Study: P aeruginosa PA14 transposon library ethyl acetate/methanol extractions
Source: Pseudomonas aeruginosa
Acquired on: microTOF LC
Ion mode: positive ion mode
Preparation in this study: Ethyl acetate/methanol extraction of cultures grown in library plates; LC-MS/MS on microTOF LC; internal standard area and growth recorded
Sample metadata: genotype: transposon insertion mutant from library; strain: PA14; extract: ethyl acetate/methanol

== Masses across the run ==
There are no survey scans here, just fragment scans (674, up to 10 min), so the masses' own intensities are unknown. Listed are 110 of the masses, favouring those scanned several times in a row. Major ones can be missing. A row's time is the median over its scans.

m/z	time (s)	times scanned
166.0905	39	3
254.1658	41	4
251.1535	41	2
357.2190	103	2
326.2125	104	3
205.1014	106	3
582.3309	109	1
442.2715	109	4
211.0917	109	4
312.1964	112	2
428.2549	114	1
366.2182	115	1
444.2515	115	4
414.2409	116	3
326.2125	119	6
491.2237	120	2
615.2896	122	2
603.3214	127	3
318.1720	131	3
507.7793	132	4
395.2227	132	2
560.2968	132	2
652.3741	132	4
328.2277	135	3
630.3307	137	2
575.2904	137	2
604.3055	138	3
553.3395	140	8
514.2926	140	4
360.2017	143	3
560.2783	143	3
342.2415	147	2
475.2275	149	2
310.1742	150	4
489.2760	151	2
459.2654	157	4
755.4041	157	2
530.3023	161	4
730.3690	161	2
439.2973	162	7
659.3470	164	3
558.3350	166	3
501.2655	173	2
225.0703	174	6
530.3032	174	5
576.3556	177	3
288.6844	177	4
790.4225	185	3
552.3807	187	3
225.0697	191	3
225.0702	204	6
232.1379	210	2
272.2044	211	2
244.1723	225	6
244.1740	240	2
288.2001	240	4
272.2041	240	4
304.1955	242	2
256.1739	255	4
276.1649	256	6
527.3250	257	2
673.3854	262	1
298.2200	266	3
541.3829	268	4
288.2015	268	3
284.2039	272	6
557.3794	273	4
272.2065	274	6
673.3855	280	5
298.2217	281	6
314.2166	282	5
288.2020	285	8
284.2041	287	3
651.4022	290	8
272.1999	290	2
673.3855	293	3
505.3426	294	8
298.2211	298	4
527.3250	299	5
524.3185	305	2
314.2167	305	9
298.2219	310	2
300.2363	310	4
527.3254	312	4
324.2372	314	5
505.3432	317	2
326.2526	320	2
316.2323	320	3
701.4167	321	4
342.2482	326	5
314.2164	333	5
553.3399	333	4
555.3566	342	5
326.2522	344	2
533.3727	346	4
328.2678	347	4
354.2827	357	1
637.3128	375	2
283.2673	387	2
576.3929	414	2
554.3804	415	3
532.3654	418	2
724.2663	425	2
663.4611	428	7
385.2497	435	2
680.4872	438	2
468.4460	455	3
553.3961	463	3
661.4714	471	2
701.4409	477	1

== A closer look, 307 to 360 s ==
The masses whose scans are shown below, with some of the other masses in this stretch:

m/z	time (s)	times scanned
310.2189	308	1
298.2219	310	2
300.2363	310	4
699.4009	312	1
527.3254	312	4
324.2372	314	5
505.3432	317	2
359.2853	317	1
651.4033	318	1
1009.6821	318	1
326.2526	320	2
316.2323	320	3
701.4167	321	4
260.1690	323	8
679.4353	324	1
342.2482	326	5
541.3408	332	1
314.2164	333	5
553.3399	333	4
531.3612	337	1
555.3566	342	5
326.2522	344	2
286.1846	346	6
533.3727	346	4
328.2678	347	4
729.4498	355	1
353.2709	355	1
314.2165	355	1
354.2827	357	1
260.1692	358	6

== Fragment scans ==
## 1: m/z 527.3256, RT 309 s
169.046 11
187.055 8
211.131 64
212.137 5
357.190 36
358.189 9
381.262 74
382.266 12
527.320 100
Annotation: Likely Rha-C10-C10, CCCCCCCC(CC(=O)O)OC(=O)CC(CCCCCCC)OC1OC(C)C(O)C(O)C1O or a close isomer (C26H48O9, [M+Na]+). Confidence 0.80. Class: Fatty Acyls.
Assigned peaks:
- 169.046: C6H10NaO4+
- 381.262: C20H38NaO5+
- 527.320: C26H48NaO9+ precursor

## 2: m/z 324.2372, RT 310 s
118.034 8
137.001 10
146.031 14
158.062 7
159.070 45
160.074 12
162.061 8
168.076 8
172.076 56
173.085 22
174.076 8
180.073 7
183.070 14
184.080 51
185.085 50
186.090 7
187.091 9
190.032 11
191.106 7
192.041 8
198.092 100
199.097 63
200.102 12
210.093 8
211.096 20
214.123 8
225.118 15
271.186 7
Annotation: Tentative composition C22H30NO+. Confidence 0.74.
Assigned peaks:
- 158.062: C10H8NO+
- 172.076: C11H10NO+
- 198.092: C13H12NO+
- 210.093: C14H12NO+
- 214.123: C14H16NO+

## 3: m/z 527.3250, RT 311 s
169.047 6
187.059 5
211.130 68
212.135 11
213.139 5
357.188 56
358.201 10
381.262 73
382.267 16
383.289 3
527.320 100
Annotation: Likely Rha-C10-C10, CCCCCCCC(CC(=O)O)OC(=O)CC(CCCCCCC)OC1OC(C)C(O)C(O)C1O or a close isomer (C26H48O9, [M+Na]+). Confidence 0.80. Class: Fatty Acyls.
Assigned peaks:
- 169.047: C6H10NaO4+
- 381.262: C20H38NaO5+
- 527.320: C26H48NaO9+ precursor

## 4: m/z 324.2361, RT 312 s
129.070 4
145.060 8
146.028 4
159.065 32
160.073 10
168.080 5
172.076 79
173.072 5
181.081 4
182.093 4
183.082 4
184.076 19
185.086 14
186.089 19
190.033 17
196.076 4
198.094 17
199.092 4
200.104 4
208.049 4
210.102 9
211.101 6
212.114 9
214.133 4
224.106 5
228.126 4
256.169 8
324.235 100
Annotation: Composition C22H30NO+; not identified further.

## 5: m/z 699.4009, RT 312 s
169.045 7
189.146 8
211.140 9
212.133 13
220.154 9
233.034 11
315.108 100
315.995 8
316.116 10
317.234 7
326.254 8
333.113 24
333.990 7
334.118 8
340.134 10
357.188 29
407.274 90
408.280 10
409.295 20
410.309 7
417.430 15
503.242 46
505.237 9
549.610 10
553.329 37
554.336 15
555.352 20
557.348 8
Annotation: Tentative composition C34H60NaO13+. A better scan would help confirm this. Confidence 0.59.
Assigned peaks:
- 169.045: C6H10NaO4+
- 317.234: C17H33O5+
- 407.274: C22H40NaO5+
- 503.242: C22H40NaO11+
- 553.329: C28H50NaO9+

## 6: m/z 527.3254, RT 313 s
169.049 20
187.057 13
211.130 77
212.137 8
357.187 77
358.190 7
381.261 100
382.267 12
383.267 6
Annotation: Likely Rha-C10-C10, CCCCCCCC(CC(=O)O)OC(=O)CC(CCCCCCC)OC1OC(C)C(O)C(O)C1O or a close isomer (C26H48O9, [M+Na]+). Confidence 0.80. Class: Fatty Acyls.
Assigned peaks:
- 187.057: C6H12NaO5+
- 211.130: C10H20NaO3+
- 381.261: C20H38NaO5+

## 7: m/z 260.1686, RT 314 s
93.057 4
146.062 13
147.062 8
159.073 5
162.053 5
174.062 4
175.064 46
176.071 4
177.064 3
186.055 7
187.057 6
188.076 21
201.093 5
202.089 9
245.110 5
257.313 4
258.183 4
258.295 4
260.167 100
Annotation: C16H22NO2+; most likely C16H21NO2 as [M+H]+. No structure assigned. Confidence 0.74.
Assigned peaks:
- 146.062: C9H8NO+
- 162.053: C9H8NO2+
- 201.093: C13H13O2+
- 202.089: C12H12NO2+
- 260.167: C16H22NO2+ precursor
Candidates for C16H21NO2 [M+H]+, with the chance of each:
- 2-heptyl-3-hydroxy-4(1H)-Quinolone, CCCCCCCc1nc2ccccc2c(O)c1O 0.29
- none of these 0.71

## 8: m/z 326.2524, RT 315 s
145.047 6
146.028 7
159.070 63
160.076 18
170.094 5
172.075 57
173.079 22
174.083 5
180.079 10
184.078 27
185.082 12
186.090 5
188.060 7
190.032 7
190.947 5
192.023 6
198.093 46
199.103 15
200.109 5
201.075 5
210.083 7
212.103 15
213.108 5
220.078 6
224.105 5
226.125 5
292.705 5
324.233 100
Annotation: C22H32NO+; most likely C22H31NO as [M+H]+. No structure assigned. Confidence 0.91. Class: Quinolines and derivatives.
Assigned peaks:
- 172.075: C11H10NO+
- 184.078: C12H10NO+
- 186.090: C12H12NO+
- 198.093: C13H12NO+
- 200.109: C13H14NO+
- 226.125: C15H16NO+

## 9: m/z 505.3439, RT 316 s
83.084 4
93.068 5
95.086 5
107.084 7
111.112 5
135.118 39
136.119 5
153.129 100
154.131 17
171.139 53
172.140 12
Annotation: Appears at about the same time as scan 1, and the two masses fit one molecule, C26H48O9, as [M+Na]+ there and [M+H]+ here. Likely Rha-C10-C10, CCCCCCCC(CC(=O)O)OC(=O)CC(CCCCCCC)OC1OC(C)C(O)C(O)C1O or a close isomer (C26H48O9, [M+H]+). Confidence 0.80. Class: Fatty Acyls.
Assigned peaks:
- 83.084: C6H11+
- 93.068: C7H9+
- 95.086: C7H11+
- 107.084: C8H11+
- 135.118: C10H15+
- 153.129: C10H17O+
- 171.139: C10H19O2+

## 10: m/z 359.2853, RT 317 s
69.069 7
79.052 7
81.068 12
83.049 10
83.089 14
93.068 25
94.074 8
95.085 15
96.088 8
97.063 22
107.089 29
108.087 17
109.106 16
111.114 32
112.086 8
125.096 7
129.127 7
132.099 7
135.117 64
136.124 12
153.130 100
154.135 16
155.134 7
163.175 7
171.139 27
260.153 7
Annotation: C20H39O5+; most likely C20H38O5 as [M+H]+. No structure assigned. Much of the strong signal is not assigned to this ion.

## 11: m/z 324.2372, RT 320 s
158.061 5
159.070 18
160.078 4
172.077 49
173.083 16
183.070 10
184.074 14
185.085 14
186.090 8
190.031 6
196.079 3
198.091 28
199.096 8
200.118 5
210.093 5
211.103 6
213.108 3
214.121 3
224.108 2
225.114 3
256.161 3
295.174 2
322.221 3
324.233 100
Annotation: Tentative composition C22H30NO+. Confidence 0.75.
Assigned peaks:
- 158.061: C10H8NO+
- 172.077: C11H10NO+
- 186.090: C12H12NO+
- 198.091: C13H12NO+
- 210.093: C14H12NO+
- 214.121: C14H16NO+
- 224.108: C15H14NO+
- 324.233: C22H30NO+ precursor

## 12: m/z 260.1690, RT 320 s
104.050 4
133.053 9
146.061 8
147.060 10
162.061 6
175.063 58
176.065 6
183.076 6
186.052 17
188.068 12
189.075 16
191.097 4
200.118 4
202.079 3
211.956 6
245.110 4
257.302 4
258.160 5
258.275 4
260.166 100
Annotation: Probably not a sample metabolite as such: calcium adduct ion, CaC15H26N+. A better scan would help confirm this. Confidence 0.70.

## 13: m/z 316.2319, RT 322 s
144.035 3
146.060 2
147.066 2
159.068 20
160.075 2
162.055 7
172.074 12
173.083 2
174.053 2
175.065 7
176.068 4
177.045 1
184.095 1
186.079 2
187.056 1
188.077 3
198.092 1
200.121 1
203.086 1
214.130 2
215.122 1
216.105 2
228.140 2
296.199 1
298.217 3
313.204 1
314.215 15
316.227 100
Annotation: Tentative composition C20H30NO2+. Confidence 0.77.
Assigned peaks:
- 146.060: C9H8NO+
- 160.075: C10H10NO+
- 162.055: C9H8NO2+
- 172.074: C11H10NO+
- 174.053: C10H8NO2+
- 228.140: C15H18NO+
- 298.217: C20H28NO+
- 316.227: C20H30NO2+ precursor

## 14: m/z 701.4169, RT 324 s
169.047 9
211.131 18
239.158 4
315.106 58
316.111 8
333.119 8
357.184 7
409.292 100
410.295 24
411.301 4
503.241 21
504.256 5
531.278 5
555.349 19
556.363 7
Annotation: Tentatively CCCCCCCCCC(CC(=O)O)OC(=O)CC(CCCCCCC)OC1OC(C)C(O)C(O)C1OC1OC(C)C(O)C(O)C1O or a related isomer (C34H62O13, [M+Na]+). Confidence 0.52. Class: Fatty Acyls.
Assigned peaks:
- 169.047: C6H10NaO4+
- 503.241: C22H40NaO11+
- 555.349: C28H52NaO9+
Candidates for C34H62O13 [M+Na]+, with the chance of each:
- CCCCCCCCCC(CC(=O)O)OC(=O)CC(CCCCCCC)OC1OC(C)C(O)C(O)C1OC1OC(C)C(O)C(O)C1O 0.38
- none of these 0.62

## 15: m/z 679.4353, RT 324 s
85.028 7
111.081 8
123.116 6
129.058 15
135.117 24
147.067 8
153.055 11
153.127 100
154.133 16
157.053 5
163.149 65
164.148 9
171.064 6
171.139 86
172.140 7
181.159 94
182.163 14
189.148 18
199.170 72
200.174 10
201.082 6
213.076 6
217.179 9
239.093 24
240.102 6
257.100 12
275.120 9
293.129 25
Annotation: Appears at about the same time as scan 14, and the two masses fit one molecule, C34H62O13, as [M+Na]+ there and [M+H]+ here. Tentatively CCCCCCCCCC(CC(=O)O)OC(=O)CC(CCCCCCC)OC1OC(C)C(O)C(O)C1OC1OC(C)C(O)C(O)C1O or a related isomer (C34H62O13, [M+H]+). Confidence 0.52. Class: Fatty Acyls.
Assigned peaks:
- 85.028: C4H5O2+
- 111.081: C7H11O+
- 123.116: C9H15+
- 135.117: C10H15+
- 147.067: C6H11O4+
- 153.055: C8H9O3+
- 153.127: C10H17O+
- 163.149: C12H19+
- 171.064: C8H11O4+
- 171.139: C10H19O2+
- 181.159: C12H21O+
- 189.148: C10H21O3+
- 199.170: C12H23O2+
- 213.076: C10H13O5+
- 217.179: C12H25O3+
- 239.093: C12H15O5+
- 257.100: C12H17O6+
Candidates for C34H62O13 [M+H]+, with the chance of each:
- CCCCCCCCCC(CC(=O)O)OC(=O)CC(CCCCCCC)OC1OC(C)C(O)C(O)C1OC1OC(C)C(O)C(O)C1O 0.16
- CCCCCCCCCC(CC(=O)OC(CCCCCCC)CC(=O)O)OC1OC(C)C(O)C(O)C1OC1OC(C)C(O)C(O)C1O 0.14
- CCCCCCCCCC(CC(=O)O)OC(=O)CC(CCCCCCC)OC1OC(C)C(O)C(OC2OC(C)C(O)C(O)C2O)C1O 0.04
- none of these 0.66

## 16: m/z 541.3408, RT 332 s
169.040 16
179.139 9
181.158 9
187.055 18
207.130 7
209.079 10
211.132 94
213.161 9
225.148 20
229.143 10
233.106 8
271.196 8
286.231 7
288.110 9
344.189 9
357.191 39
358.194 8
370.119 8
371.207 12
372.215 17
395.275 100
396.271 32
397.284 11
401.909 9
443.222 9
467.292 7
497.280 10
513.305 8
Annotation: C27H50NaO9+; most likely C27H50O9 as [M+Na]+. No structure assigned. Confidence 0.87. Class: Fatty Acyls. A better scan would help confirm this.
Assigned peaks:
- 179.139: C10H20NaO+
- 395.275: C21H40NaO5+
- 397.284: C19H41O8+
- 443.222: C20H36NaO9+
- 467.292: C24H44NaO7+
- 513.305: C25H46NaO9+
Candidates for C27H50O9 [M+Na]+, with the chance of each:
- CCCCCCCCC(CC(=O)O)OC(=O)CC(CCCCCCC)OC1OC(C)C(O)C(O)C1O (in silico) 0.11
- CCCCCCCC(CC(=O)OC)OC(=O)CC(CCCCCCC)OC1OC(C)C(O)C(O)C1O (in silico) 0.04
- none of these 0.85

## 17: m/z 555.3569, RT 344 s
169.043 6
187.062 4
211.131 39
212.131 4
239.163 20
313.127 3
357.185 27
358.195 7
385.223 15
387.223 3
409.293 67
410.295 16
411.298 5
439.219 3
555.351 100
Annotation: Tentatively CCCCCCCCCC(CC(=O)O)OC(=O)CC(CCCCCCC)OC1OC(C)C(O)C(O)C1O or a related isomer (C28H52O9, [M+Na]+). Confidence 0.52. Class: Fatty Acyls.
Assigned peaks:
- 187.062: C8H11O5+
- 313.127: C13H22NaO7+
- 357.185: C16H30NaO7+
- 409.293: C22H42NaO5+
- 555.351: C28H52NaO9+ precursor
Candidates for C28H52O9 [M+Na]+, with the chance of each:
- CCCCCCCCCC(CC(=O)O)OC(=O)CC(CCCCCCC)OC1OC(C)C(O)C(O)C1O 0.40
- CCCCCCCCCC(CC(=O)OC(CCCCCCC)CC(=O)O)OC1OC(C)C(O)C(O)C1O 0.15
- none of these 0.45

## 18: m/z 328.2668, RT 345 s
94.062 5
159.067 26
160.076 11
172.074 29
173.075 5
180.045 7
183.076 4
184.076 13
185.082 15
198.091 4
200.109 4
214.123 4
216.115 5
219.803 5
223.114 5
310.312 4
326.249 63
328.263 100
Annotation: Composition C22H34NO+; not identified further.

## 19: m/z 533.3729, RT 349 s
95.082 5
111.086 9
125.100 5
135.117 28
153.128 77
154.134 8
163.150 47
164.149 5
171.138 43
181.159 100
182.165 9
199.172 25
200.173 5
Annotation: Elutes with scan 17, and together they fit one molecule, C28H52O9, as [M+Na]+ there and [M+H]+ here. Going by this scan only: Tentatively CCCCCCCCCC(CC(=O)OC(CCCCCCC)CC(=O)O)OC1OC(C)C(O)C(O)C1O or a related isomer (C28H52O9, [M+H]+). Confidence 0.52. Class: Fatty Acyls.
Assigned peaks:
- 135.117: C10H15+
- 153.128: C10H17O+
- 163.150: C12H19+
- 171.138: C10H19O2+
- 181.159: C12H21O+
Candidates for C28H52O9 [M+H]+, with the chance of each:
- CCCCCCCCCC(CC(=O)OC(CCCCCCC)CC(=O)O)OC1OC(C)C(O)C(O)C1O 0.26
- CCCCCCCCCC(CC(=O)O)OC(=O)CC(CCCCCCC)OC1OC(C)C(O)C(O)C1O 0.18
- none of these 0.56

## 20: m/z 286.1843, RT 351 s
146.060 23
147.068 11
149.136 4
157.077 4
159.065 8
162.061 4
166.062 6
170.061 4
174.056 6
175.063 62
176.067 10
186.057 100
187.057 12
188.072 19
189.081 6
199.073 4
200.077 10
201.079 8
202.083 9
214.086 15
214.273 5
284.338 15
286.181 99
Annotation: Probably not a sample metabolite as such: calcium adduct ion, CaC17H28N+. Confidence 0.81.

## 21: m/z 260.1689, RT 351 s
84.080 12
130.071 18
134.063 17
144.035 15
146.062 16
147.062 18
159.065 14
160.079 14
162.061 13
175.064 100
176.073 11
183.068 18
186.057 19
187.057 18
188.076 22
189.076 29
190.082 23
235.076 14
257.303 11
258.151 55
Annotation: Probably not a sample metabolite as such: calcium adduct ion, CaC15H26N+. A better scan would help confirm this. Confidence 0.70.

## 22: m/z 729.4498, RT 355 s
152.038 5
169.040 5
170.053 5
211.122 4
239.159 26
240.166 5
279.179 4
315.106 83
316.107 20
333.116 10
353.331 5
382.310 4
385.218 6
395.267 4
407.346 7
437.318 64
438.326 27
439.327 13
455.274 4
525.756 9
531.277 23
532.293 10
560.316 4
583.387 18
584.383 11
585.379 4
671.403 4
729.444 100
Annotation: C36H66NaO13+; most likely C36H66O13 as [M+Na]+. No structure assigned. A better scan would help confirm this. Confidence 0.73.
Assigned peaks:
- 239.159: C12H24NaO3+
- 279.179: C13H27O6+
- 407.346: C24H48NaO3+
- 729.444: C36H66NaO13+ precursor
Candidates for C36H66O13 [M+Na]+, with the chance of each:
- CCCCCCCCCC(CC(=O)O)OC(=O)CC(CCCCCCCCC)OC1OC(C)C(O)C(O)C1OC1OC(C)C(O)C(O)C1O 0.35
- none of these 0.65

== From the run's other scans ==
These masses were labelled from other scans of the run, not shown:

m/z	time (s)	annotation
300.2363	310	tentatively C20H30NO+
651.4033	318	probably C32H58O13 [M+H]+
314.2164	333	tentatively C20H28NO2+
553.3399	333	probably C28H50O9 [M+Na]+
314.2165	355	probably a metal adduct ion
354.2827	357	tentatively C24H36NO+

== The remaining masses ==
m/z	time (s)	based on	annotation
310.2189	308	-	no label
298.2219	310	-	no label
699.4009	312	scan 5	tentatively C34H60NaO13+
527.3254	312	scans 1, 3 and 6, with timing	probably [M+Na]+ of the molecule that gives 505.3432 (likely Rha-C10-C10 or an isomer)
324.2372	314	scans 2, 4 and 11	tentatively C22H30NO+
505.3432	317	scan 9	likely Rha-C10-C10 or an isomer, C26H48O9 [M+H]+
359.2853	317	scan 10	probably C20H38O5 [M+H]+ (the spectrum may be mixed)
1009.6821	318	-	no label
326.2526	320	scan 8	probably C22H31NO [M+H]+
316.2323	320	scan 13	tentatively C20H30NO2+
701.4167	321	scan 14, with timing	probably [M+Na]+ of the molecule that gives 679.4353 (C34H62O13)
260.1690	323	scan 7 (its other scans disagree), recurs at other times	probably C16H21NO2 [M+H]+ (perhaps background, or a peak's tail)
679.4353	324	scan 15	tentatively CCCCCCCCCC(CC(=O)O)OC(=O)CC(CCCCCCC)OC1OC(C)C(O)C(O)C1OC1OC(C)C(O)C(O)C1O or an isomer, C34H62O13 [M+H]+
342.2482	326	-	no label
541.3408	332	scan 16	probably C27H50O9 [M+Na]+
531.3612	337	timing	probably [M+H]+ of the molecule that gives 553.3399 (C28H50O9)
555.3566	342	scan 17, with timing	tentatively CCCCCCCCCC(CC(=O)O)OC(=O)CC(CCCCCCC)OC1OC(C)C(O)C(O)C1O or an isomer, C28H52O9 [M+Na]+, though it may just be [M+Na]+ of the molecule that gives 533.3727 (C28H52O9)
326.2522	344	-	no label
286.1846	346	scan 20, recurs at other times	probably a calcium adduct ion (perhaps background, or a peak's tail)
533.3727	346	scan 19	tentatively CCCCCCCCCC(CC(=O)OC(CCCCCCC)CC(=O)O)OC1OC(C)C(O)C(O)C1O or an isomer, C28H52O9 [M+H]+
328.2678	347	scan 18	probably C22H34NO+
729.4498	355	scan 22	probably C36H66O13 [M+Na]+
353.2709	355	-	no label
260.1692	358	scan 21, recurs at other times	probably a calcium adduct ion (perhaps background, or a peak's tail)

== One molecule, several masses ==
- At 317 s, 2 masses probably come from one molecule, likely Rha-C10-C10 or an isomer (C26H48O9): 505.3432 [M+H]+ and 527.3254 [M+Na]+.
- At 324 s, 2 masses probably come from one molecule, tentatively CCCCCCCCCC(CC(=O)O)OC(=O)CC(CCCCCCC)OC1OC(C)C(O)C(O)C1OC1OC(C)C(O)C(O)C1O or an isomer (C34H62O13): 679.4353 [M+H]+ and 701.4167 [M+Na]+.
- At 333 s, 2 masses probably come from one molecule, C28H50O9: 553.3399 [M+Na]+ and 531.3612 [M+H]+.